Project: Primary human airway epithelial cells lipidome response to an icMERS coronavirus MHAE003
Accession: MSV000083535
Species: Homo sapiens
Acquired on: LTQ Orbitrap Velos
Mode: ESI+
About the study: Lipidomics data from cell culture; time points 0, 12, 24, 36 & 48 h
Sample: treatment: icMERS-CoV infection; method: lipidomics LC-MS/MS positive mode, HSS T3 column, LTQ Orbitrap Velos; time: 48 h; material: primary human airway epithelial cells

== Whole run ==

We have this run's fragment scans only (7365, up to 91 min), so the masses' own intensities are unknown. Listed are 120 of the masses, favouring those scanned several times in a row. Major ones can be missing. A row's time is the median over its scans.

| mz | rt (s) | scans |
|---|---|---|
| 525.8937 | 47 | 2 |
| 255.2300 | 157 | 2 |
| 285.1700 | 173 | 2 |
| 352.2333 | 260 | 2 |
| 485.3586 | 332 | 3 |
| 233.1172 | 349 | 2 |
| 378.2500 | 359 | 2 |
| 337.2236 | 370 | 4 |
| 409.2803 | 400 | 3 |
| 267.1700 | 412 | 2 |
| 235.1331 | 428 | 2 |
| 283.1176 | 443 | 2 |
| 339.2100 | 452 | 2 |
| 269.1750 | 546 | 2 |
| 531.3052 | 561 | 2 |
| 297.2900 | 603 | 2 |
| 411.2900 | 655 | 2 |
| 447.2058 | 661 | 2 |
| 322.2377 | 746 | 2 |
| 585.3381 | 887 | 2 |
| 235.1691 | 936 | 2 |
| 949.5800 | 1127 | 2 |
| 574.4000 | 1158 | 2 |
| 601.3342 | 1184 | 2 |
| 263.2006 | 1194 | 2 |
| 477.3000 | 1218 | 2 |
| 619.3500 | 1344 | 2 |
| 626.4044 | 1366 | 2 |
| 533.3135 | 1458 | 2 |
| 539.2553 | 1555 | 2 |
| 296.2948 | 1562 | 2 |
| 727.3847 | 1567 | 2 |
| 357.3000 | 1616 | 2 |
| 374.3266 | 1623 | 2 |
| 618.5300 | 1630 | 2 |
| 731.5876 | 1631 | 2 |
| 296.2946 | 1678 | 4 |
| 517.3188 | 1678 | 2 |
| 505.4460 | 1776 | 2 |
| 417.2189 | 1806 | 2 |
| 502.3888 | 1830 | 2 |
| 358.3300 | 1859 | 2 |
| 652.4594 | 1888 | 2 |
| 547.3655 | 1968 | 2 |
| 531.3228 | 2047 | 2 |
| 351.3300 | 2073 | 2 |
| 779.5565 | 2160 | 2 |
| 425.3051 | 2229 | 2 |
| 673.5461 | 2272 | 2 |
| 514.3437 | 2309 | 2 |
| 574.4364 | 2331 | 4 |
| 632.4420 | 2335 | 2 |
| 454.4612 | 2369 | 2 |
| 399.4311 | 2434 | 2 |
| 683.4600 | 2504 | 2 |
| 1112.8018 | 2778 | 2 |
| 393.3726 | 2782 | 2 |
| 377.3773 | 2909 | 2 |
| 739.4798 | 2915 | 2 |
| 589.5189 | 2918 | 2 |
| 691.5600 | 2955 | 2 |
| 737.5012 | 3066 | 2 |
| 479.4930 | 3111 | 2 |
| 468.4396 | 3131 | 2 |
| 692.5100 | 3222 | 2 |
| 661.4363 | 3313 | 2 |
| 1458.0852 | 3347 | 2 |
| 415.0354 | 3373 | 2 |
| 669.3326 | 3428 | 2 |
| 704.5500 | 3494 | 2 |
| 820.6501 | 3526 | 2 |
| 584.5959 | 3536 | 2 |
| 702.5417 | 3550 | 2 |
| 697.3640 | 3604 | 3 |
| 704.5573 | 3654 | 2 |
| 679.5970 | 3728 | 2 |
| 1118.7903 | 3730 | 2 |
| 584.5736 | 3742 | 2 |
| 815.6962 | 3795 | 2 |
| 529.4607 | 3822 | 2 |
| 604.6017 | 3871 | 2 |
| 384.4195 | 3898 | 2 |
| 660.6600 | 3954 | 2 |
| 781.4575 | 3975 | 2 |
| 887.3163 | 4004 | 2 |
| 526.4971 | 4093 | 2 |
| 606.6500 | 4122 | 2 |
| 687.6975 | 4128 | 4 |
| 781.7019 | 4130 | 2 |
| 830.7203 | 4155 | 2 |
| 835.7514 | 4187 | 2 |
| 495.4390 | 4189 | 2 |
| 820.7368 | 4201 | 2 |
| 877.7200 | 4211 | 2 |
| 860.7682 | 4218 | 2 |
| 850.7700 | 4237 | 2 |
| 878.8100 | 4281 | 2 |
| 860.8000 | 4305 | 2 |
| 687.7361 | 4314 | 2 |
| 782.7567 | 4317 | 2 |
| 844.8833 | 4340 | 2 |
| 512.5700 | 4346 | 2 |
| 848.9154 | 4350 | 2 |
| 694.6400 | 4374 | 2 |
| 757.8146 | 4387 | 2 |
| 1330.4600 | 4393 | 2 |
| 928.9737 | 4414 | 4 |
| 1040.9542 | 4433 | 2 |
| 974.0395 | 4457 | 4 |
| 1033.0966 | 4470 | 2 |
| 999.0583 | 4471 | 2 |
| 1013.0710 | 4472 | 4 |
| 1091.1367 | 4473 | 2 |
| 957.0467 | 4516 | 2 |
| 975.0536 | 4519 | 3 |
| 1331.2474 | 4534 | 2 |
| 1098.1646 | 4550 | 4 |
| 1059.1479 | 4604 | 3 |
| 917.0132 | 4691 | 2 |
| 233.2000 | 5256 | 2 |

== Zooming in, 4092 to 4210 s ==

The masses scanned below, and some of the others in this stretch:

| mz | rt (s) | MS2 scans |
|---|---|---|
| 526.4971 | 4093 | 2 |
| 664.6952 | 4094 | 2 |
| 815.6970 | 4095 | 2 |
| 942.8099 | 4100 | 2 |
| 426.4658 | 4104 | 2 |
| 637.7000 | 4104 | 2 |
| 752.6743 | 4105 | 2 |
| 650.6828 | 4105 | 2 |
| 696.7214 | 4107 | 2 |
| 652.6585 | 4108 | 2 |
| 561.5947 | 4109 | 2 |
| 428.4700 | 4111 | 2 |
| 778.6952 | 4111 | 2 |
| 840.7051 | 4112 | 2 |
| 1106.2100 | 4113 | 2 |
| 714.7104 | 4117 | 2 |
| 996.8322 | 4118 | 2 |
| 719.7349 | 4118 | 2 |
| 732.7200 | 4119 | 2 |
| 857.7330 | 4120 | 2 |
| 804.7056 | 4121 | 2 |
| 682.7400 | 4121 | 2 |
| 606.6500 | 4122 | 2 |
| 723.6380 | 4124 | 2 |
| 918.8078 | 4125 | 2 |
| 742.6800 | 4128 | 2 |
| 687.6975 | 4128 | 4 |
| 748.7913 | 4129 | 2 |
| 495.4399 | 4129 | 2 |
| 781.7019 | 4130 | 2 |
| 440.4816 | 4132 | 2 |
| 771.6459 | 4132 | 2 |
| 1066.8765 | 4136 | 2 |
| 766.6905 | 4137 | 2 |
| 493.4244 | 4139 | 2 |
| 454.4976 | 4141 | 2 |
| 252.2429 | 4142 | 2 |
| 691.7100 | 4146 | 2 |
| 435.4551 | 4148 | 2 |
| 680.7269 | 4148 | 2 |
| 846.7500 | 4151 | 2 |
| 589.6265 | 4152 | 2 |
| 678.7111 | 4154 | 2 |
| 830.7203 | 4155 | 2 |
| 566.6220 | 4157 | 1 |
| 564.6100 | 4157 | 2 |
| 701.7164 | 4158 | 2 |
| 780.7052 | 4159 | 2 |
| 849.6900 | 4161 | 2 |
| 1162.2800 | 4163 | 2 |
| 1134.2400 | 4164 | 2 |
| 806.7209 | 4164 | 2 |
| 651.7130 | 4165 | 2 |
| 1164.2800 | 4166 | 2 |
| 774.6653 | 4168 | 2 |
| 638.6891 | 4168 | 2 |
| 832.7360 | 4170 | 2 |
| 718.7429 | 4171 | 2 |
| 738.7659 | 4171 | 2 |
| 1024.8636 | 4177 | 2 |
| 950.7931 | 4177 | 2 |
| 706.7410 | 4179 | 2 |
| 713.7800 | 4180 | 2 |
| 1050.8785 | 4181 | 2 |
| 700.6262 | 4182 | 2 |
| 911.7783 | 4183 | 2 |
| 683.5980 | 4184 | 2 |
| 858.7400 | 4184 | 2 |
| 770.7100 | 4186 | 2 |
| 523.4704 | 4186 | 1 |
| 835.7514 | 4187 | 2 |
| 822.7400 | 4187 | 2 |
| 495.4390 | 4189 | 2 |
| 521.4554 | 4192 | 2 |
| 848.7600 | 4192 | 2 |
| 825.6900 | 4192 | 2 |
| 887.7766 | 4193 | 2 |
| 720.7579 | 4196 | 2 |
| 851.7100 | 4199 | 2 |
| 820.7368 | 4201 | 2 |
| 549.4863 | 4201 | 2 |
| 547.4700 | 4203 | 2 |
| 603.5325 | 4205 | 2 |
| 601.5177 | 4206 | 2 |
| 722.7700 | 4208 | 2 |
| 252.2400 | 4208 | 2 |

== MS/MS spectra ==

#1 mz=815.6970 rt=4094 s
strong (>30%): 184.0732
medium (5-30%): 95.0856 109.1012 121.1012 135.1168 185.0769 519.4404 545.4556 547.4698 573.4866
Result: Level 3: SM 42:1;O2 | C47H95N2O6P | [M+H]+.
Peaks: 184.0732: C5H15NO4P+; 135.1168: C10H15+; 121.1012: C9H13+; 109.1012: C8H13+; 95.0856: C7H11+

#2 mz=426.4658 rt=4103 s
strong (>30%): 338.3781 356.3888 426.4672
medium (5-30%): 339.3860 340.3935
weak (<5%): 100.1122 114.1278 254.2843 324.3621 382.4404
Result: The ion is C28H60NO+. Class: Organonitrogen compounds.
Peaks: 426.4672: C28H60NO+ precursor; 356.3888: C23H50NO+; 340.3935: C23H50N+; 338.3781: C23H48N+

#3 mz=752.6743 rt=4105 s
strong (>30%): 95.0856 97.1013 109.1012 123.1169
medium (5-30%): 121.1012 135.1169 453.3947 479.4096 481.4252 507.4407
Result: Ion formula probably C46H90NO6+.
Peaks: 507.4407: C32H59O4+; 481.4252: C30H57O4+; 479.4096: C30H55O4+; 453.3947: C28H53O4+; 135.1169: C10H15+; 123.1169: C9H15+; 121.1012: C9H13+; 109.1012: C8H13+; 97.1013: C7H13+; 95.0856: C7H11+

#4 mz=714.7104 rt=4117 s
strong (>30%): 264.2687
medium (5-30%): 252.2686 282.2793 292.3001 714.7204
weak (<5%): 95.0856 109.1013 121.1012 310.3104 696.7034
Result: The ion is C48H92NO2+. Class: Sphingolipids.
Peaks: 714.7204: C48H92NO2+ precursor; 292.3001: C20H38N+; 282.2793: C18H36NO+; 264.2687: C18H34N+; 252.2686: C17H34N+

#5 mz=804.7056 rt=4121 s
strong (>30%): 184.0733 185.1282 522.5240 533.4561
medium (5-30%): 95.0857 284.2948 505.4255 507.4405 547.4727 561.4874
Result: Level 4: C50H94NO6+.
Peaks: 561.4874: C36H65O4+; 547.4727: C35H63O4+; 533.4561: C34H61O4+; 522.5240: C34H68NO2+; 507.4405: C32H59O4+; 505.4255: C32H57O4+; 284.2948: C18H38NO+; 95.0857: C7H11+

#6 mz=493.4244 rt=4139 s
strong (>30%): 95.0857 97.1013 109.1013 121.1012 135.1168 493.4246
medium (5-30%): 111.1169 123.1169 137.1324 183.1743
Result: C31H57O4+; most likely C31H58O5 as [M+H-H2O]+. No structure assigned. Class: Glycerolipids.
Peaks: 493.4246: C31H57O4+ precursor; 183.1743: C12H23O+; 137.1324: C10H17+; 135.1168: C10H15+; 123.1169: C9H15+; 121.1012: C9H13+; 111.1169: C8H15+; 109.1013: C8H13+; 97.1013: C7H13+; 95.0857: C7H11+

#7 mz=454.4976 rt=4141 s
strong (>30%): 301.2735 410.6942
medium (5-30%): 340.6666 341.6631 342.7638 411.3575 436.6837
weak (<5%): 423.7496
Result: Ion formula probably C30H64NO+.

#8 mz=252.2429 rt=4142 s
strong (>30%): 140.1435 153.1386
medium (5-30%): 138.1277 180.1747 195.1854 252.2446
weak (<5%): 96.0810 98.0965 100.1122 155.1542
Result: C15H30N3+; most likely C15H29N3 as [M+H]+. No structure assigned.
Peaks: 252.2446: C15H30N3+ precursor; 195.1854: C12H23N2+; 180.1747: C12H22N+; 153.1386: C9H17N2+; 140.1435: C9H18N+; 138.1277: C9H16N+; 98.0965: C6H12N+

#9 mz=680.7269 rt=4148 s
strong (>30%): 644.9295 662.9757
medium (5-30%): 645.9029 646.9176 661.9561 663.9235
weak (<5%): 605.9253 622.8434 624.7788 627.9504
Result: Likely inorganic or metal-containing ion. A better scan would help confirm this.

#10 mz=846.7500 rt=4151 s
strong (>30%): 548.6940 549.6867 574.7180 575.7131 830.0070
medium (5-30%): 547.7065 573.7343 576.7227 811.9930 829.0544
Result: The ion is C53H100NO6+. A better scan would help confirm this.

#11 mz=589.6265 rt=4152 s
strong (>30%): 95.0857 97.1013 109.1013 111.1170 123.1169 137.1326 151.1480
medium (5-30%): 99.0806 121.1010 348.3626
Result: Ion formula probably C41H81O+.
Peaks: 151.1480: C11H19+; 137.1326: C10H17+; 123.1169: C9H15+; 121.1010: C9H13+; 111.1170: C8H15+; 109.1013: C8H13+; 99.0806: C6H11O+; 97.1013: C7H13+; 95.0857: C7H11+

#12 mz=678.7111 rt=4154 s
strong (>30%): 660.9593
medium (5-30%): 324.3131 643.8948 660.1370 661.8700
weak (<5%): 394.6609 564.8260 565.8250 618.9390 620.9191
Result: Ion formula probably C45H92NO2+. A better scan would help confirm this.

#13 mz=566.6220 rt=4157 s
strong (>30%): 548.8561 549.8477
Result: Likely inorganic or metal-containing ion. A better scan would help confirm this.

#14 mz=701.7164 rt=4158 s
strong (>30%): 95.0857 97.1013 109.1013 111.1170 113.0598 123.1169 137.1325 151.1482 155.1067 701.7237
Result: Tentative formulas, best first: C48H93O2+, score 0.73. Assuming C48H93O2+: assigned ions: 155.1067 C9H15O2+, 151.1482 C11H19+, 137.1325 C10H17+, 123.1169 C9H15+, 113.0598 C6H9O2+, 111.1170 C8H15+, 109.1013 C8H13+, 97.1013 C7H13+, 95.0857 C7H11+. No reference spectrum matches.

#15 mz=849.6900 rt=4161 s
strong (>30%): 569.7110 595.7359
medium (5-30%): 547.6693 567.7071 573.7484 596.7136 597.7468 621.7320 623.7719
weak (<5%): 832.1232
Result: Ion formula probably C53H94NaO6+. A better scan would help confirm this.

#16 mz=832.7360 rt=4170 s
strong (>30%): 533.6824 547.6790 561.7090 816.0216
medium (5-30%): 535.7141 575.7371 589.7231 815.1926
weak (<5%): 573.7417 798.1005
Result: Ion formula probably C52H98NO6+.

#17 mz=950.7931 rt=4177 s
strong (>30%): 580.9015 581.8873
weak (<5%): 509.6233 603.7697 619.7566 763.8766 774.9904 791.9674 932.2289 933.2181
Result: Ion formula probably C57H108NO9+. A better scan would help confirm this. Some main peaks are unassigned, so the spectrum may be mixed.

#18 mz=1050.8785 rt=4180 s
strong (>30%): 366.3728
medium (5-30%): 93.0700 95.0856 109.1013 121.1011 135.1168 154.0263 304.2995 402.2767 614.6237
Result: Fragments with one fitting formula: 135.1168 C10H15+, 121.1011 C9H13+, 109.1013 C8H13+, 95.0856 C7H11+, 93.0700 C7H9+. No formula scored well. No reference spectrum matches.

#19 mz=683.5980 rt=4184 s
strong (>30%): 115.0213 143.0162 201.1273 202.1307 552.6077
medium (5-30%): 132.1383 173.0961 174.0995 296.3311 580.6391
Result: Ion formula probably C42H83O4S+. A better scan would help confirm this.

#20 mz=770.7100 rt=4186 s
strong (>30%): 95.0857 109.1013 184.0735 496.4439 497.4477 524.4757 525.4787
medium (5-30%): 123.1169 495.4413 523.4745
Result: Fragments with one fitting formula: 123.1169 C9H15+, 109.1013 C8H13+, 95.0857 C7H11+. No formula scored well. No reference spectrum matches.

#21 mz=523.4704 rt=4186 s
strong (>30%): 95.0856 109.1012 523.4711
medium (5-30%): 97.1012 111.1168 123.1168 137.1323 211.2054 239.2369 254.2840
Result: Ion formula probably C33H63O4+.
Peaks: 523.4711: C33H63O4+ precursor; 239.2369: C16H31O+; 211.2054: C14H27O+; 137.1323: C10H17+; 123.1168: C9H15+; 111.1168: C8H15+; 109.1012: C8H13+; 97.1012: C7H13+; 95.0856: C7H11+

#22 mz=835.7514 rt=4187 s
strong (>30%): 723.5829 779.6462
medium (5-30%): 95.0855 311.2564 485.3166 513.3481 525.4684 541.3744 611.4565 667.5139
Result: Fragments with one fitting formula: 95.0855 C7H11+. No formula scored well. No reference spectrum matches.

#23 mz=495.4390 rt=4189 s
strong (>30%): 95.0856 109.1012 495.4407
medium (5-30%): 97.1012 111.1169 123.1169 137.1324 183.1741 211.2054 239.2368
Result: Ion formula probably C31H59O4+.
Peaks: 495.4407: C31H59O4+ precursor; 239.2368: C16H31O+; 211.2054: C14H27O+; 183.1741: C12H23O+; 137.1324: C10H17+; 123.1169: C9H15+; 111.1169: C8H15+; 109.1012: C8H13+; 97.1012: C7H13+; 95.0856: C7H11+

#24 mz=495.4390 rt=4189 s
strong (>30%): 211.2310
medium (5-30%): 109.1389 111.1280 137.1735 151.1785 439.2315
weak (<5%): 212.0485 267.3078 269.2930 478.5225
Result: The ion is C31H59O4+. A better scan would help confirm this. Some main peaks are unassigned, so the spectrum may be mixed.

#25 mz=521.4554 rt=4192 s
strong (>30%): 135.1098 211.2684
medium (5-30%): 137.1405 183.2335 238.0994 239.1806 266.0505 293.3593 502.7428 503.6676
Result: The ion is C33H61O4+. A better scan would help confirm this.

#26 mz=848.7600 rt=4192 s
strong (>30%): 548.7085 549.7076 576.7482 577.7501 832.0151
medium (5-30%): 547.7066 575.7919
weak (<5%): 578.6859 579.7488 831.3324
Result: Ion formula probably C53H100NO6+. What was isolated is the M+2 isotope of that ion.

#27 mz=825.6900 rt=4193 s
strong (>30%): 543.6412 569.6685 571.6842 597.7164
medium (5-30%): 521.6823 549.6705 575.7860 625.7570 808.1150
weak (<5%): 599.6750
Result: The ion is C51H94NaO6+. A better scan would help confirm this.

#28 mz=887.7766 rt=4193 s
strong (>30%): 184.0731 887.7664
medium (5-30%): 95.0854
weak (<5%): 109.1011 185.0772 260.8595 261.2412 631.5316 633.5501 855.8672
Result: Fragments with one fitting formula: 109.1011 C8H13+, 95.0854 C7H11+. No formula scored well. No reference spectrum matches.

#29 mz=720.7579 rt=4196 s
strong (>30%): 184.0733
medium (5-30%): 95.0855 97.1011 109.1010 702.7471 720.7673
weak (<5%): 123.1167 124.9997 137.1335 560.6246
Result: Fragments with one fitting formula: 109.1010 C8H13+, 97.1011 C7H13+, 95.0855 C7H11+. No formula scored well. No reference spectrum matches.

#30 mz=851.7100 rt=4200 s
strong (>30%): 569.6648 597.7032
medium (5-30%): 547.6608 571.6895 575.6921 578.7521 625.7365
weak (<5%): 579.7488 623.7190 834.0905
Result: The ion is C53H96NaO6+. A better scan would help confirm this.

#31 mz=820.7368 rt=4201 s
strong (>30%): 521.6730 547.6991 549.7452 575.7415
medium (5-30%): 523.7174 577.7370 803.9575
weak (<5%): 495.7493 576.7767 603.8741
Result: The ion is C51H98NO6+. A better scan would help confirm this. Some main peaks are unassigned, so the spectrum may be mixed.

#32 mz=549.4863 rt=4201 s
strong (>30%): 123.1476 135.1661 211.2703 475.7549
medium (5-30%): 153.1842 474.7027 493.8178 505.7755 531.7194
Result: The ion is C35H65O4+. A better scan would help confirm this.

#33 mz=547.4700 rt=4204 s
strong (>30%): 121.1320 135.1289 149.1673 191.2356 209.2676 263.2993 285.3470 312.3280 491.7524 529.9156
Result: The ion is C35H63O4+. A better scan would help confirm this.

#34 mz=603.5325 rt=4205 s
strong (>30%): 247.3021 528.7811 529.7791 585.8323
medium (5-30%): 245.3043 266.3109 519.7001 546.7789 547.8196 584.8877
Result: The ion is C39H71O4+. A better scan would help confirm this.

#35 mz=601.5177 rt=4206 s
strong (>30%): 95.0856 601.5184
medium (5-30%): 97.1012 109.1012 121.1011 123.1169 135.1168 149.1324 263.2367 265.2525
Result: C39H69O4+; most likely C39H70O5 as [M+H-H2O]+. No structure assigned.
Peaks: 601.5184: C39H69O4+ precursor; 265.2525: C18H33O+; 263.2367: C18H31O+; 149.1324: C11H17+; 135.1168: C10H15+; 123.1169: C9H15+; 121.1011: C9H13+; 109.1012: C8H13+; 97.1012: C7H13+; 95.0856: C7H11+

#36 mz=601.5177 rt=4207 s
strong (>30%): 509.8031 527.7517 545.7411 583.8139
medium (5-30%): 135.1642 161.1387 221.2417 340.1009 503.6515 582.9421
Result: Ion formula probably C39H69O4+. A better scan would help confirm this.

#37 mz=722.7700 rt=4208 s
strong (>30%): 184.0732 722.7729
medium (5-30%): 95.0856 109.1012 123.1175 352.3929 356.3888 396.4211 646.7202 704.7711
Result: Fragments with one fitting formula: 123.1175 C9H15+, 109.1012 C8H13+, 95.0856 C7H11+. No formula scored well. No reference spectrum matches.

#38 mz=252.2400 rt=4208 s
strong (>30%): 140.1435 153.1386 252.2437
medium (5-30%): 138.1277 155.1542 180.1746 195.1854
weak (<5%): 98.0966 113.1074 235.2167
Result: C15H30N3+; most likely C15H29N3 as [M+H]+. No structure assigned.
Peaks: 252.2437: C15H30N3+ precursor; 195.1854: C12H23N2+; 180.1746: C12H22N+; 155.1542: C9H19N2+; 153.1386: C9H17N2+; 140.1435: C9H18N+; 138.1277: C9H16N+

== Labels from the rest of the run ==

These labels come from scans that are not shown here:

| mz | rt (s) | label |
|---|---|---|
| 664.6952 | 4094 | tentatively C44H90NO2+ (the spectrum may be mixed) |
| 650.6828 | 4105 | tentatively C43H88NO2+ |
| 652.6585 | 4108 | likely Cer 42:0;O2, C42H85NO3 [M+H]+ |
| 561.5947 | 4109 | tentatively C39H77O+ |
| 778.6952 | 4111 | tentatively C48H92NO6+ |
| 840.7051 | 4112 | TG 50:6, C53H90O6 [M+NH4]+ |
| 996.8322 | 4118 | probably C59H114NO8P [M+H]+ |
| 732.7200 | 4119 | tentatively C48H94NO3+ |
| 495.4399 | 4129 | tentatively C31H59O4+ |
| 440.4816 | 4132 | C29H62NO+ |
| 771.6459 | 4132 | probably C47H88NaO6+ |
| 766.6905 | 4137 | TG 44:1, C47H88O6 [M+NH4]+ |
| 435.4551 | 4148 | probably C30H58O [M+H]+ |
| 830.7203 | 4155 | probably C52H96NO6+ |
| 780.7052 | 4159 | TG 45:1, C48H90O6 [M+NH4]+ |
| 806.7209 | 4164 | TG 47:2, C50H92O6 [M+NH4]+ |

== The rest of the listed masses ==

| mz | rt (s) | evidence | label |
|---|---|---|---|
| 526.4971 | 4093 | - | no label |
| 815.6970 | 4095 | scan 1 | SM 42:1;O2, C47H95N2O6P [M+H]+ |
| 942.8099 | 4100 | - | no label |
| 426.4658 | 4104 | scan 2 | C28H60NO+ |
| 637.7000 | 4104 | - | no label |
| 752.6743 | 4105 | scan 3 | tentatively C46H90NO6+ |
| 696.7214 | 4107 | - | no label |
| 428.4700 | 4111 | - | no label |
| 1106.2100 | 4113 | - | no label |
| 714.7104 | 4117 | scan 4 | C48H92NO2+ |
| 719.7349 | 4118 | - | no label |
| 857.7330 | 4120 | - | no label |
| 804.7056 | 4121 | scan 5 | C50H94NO6+ |
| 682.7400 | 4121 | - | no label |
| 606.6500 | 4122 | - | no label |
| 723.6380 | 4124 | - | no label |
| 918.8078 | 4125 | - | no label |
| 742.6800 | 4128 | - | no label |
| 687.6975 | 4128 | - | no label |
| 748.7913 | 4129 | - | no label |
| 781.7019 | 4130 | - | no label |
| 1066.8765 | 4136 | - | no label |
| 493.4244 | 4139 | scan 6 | probably C31H58O5 [M+H-H2O]+ |
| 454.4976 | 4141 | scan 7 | tentatively C30H64NO+ |
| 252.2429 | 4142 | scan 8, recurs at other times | probably C15H29N3 [M+H]+ (perhaps background, or a peak's tail) |
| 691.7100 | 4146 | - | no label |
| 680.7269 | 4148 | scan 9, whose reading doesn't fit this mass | no label |
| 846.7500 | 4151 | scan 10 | probably C53H100NO6+ |
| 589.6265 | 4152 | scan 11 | tentatively C41H81O+ |
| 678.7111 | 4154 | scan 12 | tentatively C45H92NO2+ |
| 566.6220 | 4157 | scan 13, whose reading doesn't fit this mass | no label |
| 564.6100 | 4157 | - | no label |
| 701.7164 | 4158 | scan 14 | no label |
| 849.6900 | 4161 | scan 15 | tentatively C53H94NaO6+ |
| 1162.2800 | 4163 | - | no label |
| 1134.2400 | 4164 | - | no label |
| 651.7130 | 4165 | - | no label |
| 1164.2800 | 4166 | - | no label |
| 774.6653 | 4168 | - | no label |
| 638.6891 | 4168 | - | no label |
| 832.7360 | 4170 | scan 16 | tentatively C52H98NO6+ |
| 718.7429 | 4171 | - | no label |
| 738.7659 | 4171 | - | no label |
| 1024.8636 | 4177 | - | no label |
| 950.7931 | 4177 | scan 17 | tentatively C57H108NO9+ (the spectrum may be mixed) |
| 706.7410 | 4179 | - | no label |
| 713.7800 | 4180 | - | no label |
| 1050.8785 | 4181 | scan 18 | no label |
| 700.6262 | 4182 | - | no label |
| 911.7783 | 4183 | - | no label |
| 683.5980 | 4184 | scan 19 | tentatively C42H83O4S+ |
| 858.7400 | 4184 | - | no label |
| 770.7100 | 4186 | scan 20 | no label |
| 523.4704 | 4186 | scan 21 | tentatively C33H63O4+ |
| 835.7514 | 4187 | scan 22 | no label |
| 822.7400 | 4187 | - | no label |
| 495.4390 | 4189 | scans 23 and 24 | tentatively C31H59O4+ |
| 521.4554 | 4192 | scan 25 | probably C33H61O4+ |
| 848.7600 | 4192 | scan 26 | perhaps an isotope peak of C53H100NO6+ |
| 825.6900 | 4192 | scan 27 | probably C51H94NaO6+ |
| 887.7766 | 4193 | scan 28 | no label |
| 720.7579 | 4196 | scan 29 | no label |
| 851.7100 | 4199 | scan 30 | probably C53H96NaO6+ |
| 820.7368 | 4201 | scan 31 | probably C51H98NO6+ (the spectrum may be mixed) |
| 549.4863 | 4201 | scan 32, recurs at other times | probably C35H65O4+ (perhaps background, or a peak's tail) |
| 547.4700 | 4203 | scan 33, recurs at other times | probably C35H63O4+ (perhaps background, or a peak's tail) |
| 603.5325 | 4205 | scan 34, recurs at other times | probably C39H71O4+ (perhaps background, or a peak's tail) |
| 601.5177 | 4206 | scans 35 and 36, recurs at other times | probably C39H70O5 [M+H-H2O]+ (perhaps background, or a peak's tail) |
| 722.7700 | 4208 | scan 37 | no label |
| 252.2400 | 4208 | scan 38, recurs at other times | probably C15H29N3 [M+H]+ (perhaps background, or a peak's tail) |